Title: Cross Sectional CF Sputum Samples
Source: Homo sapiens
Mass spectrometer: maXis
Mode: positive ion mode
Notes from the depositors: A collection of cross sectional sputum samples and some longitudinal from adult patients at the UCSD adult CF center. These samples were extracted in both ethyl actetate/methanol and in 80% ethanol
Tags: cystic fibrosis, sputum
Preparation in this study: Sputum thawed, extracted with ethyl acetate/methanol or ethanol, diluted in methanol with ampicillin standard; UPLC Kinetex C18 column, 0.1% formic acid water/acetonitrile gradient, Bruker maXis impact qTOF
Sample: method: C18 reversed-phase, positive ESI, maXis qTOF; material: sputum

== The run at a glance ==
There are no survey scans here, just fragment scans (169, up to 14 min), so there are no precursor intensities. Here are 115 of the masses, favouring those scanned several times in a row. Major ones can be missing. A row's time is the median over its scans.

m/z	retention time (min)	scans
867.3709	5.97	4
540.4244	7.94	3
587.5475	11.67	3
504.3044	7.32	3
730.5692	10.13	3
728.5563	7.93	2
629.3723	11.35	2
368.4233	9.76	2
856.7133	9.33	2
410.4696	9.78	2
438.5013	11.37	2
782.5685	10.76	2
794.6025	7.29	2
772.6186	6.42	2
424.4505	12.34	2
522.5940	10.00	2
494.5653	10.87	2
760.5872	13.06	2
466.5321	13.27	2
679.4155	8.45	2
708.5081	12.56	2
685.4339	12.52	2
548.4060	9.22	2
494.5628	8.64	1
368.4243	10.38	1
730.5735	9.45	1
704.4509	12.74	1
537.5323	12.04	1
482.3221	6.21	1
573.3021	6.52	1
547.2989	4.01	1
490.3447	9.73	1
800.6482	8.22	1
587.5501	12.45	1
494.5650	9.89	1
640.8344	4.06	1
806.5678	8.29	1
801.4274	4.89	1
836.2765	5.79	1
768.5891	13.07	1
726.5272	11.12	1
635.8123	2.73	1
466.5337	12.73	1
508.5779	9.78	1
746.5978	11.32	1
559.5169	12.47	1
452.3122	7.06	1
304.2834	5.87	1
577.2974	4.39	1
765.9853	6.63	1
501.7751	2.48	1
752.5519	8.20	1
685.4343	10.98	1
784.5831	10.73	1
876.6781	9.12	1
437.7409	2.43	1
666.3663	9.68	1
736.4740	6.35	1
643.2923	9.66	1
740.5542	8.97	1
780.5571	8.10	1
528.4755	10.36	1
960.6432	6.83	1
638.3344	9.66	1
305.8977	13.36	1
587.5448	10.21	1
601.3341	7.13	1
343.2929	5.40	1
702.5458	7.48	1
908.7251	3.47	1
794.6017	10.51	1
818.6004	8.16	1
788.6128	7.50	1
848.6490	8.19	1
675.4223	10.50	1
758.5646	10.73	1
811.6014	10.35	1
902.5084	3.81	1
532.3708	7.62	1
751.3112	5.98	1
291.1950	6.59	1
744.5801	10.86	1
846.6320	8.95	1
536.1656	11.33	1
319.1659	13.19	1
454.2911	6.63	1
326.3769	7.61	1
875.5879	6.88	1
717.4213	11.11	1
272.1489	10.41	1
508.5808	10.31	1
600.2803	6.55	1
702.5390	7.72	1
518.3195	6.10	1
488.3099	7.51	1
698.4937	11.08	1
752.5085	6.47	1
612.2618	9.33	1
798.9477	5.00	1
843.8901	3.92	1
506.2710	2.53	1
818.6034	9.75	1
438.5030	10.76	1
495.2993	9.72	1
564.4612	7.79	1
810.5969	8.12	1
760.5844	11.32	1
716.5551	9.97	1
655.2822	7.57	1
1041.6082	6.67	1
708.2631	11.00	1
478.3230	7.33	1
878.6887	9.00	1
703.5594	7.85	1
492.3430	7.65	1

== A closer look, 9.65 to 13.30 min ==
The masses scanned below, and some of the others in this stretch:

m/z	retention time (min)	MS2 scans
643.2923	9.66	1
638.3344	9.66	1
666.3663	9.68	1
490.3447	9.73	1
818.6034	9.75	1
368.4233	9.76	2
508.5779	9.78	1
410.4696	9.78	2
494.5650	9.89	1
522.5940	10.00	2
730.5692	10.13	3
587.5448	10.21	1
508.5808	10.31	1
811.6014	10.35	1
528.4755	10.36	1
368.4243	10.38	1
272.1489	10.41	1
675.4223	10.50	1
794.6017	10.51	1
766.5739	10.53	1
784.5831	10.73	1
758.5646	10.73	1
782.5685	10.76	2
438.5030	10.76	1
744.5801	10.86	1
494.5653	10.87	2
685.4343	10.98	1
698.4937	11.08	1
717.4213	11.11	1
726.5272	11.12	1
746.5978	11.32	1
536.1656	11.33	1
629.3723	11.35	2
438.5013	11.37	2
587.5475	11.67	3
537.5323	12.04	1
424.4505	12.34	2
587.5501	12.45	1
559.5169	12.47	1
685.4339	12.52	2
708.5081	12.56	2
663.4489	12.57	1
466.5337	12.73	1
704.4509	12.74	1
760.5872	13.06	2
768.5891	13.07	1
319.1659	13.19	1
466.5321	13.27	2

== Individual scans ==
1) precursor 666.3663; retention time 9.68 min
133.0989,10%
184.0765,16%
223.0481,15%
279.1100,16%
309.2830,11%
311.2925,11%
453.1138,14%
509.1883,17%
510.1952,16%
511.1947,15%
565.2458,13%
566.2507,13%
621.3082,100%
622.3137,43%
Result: Neutral losses: C2H7N to 621.3082.

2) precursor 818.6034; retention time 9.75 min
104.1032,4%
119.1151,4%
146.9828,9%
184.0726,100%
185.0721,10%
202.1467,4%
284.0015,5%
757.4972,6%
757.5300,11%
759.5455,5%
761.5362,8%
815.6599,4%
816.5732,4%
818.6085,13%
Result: Probably PC O-40:7, C48H84NO7P, as [M+H]+. Estimated probability 0.74.

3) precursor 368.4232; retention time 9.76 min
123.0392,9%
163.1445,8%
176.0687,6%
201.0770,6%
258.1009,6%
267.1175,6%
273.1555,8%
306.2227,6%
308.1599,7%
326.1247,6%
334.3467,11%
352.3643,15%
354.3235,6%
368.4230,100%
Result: Ion formula probably C25H54N+. A better scan would help confirm this.

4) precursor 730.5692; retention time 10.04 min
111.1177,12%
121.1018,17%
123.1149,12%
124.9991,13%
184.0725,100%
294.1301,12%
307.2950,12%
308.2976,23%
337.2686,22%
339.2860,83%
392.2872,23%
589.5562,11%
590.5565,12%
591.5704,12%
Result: Ion formula probably C41H81NO7P+. A better scan would help confirm this. Estimated probability 0.77.
Fragment ions:
591.5704: C39H75O3+
589.5562: C39H73O3+
124.9991: C2H6O4P+
121.1018: C9H13+
111.1177: C8H15+

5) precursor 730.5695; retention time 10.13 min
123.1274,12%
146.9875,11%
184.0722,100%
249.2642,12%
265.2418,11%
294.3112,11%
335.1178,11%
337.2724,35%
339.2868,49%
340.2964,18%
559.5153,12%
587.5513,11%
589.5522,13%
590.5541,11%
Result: Ion formula probably C41H81NO7P+. A better scan would help confirm this. Estimated probability 0.66.
Fragment ions:
589.5522: C39H73O3+
587.5513: C36H76O3P+
339.2868: C21H39O3+
337.2724: C21H37O3+

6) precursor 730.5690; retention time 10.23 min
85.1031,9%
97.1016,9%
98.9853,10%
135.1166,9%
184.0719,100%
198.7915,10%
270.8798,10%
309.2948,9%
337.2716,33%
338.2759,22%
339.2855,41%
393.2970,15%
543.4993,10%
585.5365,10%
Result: Ion formula probably C41H81NO7P+. A better scan would help confirm this. Estimated probability 0.67.
Fragment ions:
585.5365: C36H74O3P+
393.2970: C24H41O4+
337.2716: C21H37O3+
135.1166: C10H15+
97.1016: C7H13+

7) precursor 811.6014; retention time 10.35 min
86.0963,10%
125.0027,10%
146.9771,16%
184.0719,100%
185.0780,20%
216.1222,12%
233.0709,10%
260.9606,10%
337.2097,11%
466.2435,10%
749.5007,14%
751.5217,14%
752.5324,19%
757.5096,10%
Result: Neutral losses: C3H9N to 752.5324. Small ions: 86.0963 C5H12N+.

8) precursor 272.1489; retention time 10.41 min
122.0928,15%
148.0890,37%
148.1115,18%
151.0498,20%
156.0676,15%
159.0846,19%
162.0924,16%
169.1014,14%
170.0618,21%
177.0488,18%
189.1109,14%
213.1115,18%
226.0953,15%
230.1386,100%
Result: Neutral losses: C2H2O to 230.1386. Tentative formulas, best first: C13H22NO5+, score 0.50. Assuming C13H22NO5+: fragment formulas: 230.1386 C11H20NO4+, 213.1115 C11H17O4+, 189.1109 C9H17O4+, 162.0924 C10H12NO+, 148.1115 C10H14N+.

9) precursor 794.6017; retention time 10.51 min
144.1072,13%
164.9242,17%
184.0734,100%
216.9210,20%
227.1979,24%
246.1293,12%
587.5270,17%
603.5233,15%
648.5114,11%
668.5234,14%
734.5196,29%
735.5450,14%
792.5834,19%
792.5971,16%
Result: A weak lead: PC O-38:4;O, C46H86NO8P, [M+H-H2O]+. A better scan would help confirm this. Estimated probability 0.69.
Fragment ions:
734.5196: C43H75O7P+•
648.5114: C39H71NO4P+
246.1293: C18H16N+

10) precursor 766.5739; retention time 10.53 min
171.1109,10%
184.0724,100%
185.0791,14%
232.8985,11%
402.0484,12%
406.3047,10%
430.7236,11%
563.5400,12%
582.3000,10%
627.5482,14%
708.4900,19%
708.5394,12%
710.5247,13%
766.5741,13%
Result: Ion formula probably C44H81NO7P+. Estimated probability 0.81.
Fragment ions:
766.5741: C44H81NO7P+ (precursor)
627.5482: C38H76O4P+
563.5400: C37H71O3+

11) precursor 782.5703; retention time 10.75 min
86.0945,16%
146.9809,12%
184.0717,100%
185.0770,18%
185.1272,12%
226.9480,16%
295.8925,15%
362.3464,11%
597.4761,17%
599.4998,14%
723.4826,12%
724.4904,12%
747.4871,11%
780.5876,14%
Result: Probably PC 36:4, C44H80NO8P, as [M+H]+. Estimated probability 0.74.
Fragment ions:
724.4904: C40H71NO8P+ loss of C4H10
599.4998: C39H67O4+

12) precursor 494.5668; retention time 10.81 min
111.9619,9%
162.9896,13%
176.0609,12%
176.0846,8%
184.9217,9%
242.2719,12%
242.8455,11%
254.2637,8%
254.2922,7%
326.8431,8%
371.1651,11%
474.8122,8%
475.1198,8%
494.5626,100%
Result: Ion formula probably C34H72N+. A better scan would help confirm this.

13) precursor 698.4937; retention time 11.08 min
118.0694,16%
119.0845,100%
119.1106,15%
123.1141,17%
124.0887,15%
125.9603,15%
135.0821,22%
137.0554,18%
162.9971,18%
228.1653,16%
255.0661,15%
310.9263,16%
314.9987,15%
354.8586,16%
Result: No confident match or formula.

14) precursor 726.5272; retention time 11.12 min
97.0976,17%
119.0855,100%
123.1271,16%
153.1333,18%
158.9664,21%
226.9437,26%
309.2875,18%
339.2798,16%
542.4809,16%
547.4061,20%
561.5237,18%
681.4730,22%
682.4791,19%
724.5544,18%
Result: Neutral losses: C2H7N to 681.4730. Small ions: 119.0855 C9H11+.

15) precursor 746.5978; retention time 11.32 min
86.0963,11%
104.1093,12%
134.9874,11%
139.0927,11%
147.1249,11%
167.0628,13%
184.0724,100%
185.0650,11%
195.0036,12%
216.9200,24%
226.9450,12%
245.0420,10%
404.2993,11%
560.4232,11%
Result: Small ions: 147.1249 C5H15N4O+, 86.0963 C5H12N+.

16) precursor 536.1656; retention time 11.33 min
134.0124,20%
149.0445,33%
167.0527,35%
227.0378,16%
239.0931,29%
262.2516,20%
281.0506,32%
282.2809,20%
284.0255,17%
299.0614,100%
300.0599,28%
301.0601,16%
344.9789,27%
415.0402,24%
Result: No annotation.

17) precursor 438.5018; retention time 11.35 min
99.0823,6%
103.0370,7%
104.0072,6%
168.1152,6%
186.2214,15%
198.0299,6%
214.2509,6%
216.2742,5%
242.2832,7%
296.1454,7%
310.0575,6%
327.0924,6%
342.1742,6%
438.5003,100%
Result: Ion formula probably C30H64N+.

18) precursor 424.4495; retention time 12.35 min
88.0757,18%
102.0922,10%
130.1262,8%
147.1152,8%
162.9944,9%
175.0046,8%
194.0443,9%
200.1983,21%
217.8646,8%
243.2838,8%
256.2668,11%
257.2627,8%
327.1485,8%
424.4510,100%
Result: Ion formula probably C28H58NO+. A better scan would help confirm this.

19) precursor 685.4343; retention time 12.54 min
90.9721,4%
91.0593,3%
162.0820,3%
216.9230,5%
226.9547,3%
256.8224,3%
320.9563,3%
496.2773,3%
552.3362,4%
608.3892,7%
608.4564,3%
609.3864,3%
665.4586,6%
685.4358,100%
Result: Composition C42H63NaO4P+; not identified further. This ion alone may not settle the call.

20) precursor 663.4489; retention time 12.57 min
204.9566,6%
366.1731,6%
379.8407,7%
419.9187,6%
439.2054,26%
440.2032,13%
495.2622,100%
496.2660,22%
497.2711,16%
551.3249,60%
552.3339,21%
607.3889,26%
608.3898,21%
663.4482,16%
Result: Likely Tris(2,4-di-tert-butylphenyl)phosphate, CC(C)(C)c1ccc(OP(=O)(Oc2ccc(C(C)(C)C)cc2C(C)(C)C)Oc2ccc(C(C)(C)C)cc2C(C)(C)C)c(C(C)(C)C)c1 (C42H63O4P, [M+H]+). Estimated probability 0.79.
Fragment ions:
663.4482: C42H64O4P+ (precursor)
607.3889: C38H56O4P+ loss of C4H8
552.3339: C34H49O4P+•
551.3249: C34H48O4P+
495.2622: C30H40O4P+
439.2054: C26H32O4P+
Ranked candidates for C42H63O4P [M+H]+:
Tris(2,4-di-tert-butylphenyl)phosphate, CC(C)(C)c1ccc(OP(=O)(Oc2ccc(C(C)(C)C)cc2C(C)(C)C)Oc2ccc(C(C)(C)C)cc2C(C)(C)C)c(C(C)(C)C)c1: 79%
other: 21%

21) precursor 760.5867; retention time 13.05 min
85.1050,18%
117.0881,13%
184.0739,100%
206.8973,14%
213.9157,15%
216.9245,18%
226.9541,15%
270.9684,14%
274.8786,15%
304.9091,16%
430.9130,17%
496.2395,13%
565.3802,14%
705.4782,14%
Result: Probably PC 34:1, C42H82NO8P, as [M+H]+. Some main peaks are unassigned, so the spectrum may be mixed.

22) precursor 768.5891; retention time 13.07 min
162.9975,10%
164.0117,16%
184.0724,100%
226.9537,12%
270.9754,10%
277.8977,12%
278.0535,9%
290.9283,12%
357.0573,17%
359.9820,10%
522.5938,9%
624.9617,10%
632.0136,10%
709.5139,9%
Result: Ion formula probably C44H83NO7P+. Estimated probability 0.81. Likely class: Glycerophospholipids.
Fragment ions:
709.5139: C41H74O7P+ loss of C3H9N
522.5938: C36H76N+
164.0117: C4H7NO4P+

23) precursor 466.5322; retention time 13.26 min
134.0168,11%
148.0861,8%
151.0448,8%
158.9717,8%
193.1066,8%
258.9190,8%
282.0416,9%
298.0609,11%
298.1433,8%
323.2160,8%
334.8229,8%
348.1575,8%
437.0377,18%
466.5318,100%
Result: Ion formula probably C32H68N+. A better scan would help confirm this.

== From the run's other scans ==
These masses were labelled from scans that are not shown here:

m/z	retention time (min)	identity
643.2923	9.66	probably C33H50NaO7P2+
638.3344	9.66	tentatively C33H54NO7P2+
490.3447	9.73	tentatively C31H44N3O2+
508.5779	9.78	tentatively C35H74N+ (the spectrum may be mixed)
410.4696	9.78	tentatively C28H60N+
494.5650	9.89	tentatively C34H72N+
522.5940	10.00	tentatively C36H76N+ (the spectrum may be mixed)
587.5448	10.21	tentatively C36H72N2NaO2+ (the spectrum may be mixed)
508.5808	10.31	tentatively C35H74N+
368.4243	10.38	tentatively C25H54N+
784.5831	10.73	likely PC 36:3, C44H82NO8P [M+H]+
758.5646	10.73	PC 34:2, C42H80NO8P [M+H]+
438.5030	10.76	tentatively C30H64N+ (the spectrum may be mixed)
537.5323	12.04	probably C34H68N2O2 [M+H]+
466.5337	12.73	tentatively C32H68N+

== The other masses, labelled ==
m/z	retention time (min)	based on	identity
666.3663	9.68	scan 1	unknown
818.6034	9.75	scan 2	likely PC O-40:7, C48H84NO7P [M+H]+
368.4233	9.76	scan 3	tentatively C25H54N+
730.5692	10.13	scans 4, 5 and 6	tentatively C41H81NO7P+
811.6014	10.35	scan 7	unknown
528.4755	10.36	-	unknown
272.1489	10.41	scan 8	unknown
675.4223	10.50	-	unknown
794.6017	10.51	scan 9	tentatively PC O-38:4;O, C46H86NO8P [M+H-H2O]+
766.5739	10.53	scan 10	tentatively C44H81NO7P+
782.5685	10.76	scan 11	likely PC 36:4, C44H80NO8P [M+H]+
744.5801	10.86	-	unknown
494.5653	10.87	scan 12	tentatively C34H72N+
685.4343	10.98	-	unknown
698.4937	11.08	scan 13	unknown
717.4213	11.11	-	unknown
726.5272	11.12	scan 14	unknown
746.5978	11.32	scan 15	unknown
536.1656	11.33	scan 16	unknown
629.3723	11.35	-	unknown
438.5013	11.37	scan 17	tentatively C30H64N+
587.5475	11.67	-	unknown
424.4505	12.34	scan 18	tentatively C28H58NO+
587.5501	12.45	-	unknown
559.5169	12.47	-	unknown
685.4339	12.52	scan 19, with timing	probably [M+Na]+ of the molecule that gives 663.4489 (likely Tris(2,4-di-tert-butylphenyl)phosphate), usually a lab contaminant
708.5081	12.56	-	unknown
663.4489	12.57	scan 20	likely Tris(2,4-di-tert-butylphenyl)phosphate, C42H63O4P [M+H]+, usually a lab contaminant
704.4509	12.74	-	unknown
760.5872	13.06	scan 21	likely PC 34:1, C42H82NO8P [M+H]+ (the spectrum may be mixed)
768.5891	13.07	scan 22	tentatively C44H83NO7P+
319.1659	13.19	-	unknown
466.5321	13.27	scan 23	tentatively C32H68N+

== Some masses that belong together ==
- At 12.57 min, 2 masses probably come from one molecule, likely Tris(2,4-di-tert-butylphenyl)phosphate (C42H63O4P), usually a lab contaminant: 663.4489 [M+H]+ and 685.4339 [M+Na]+.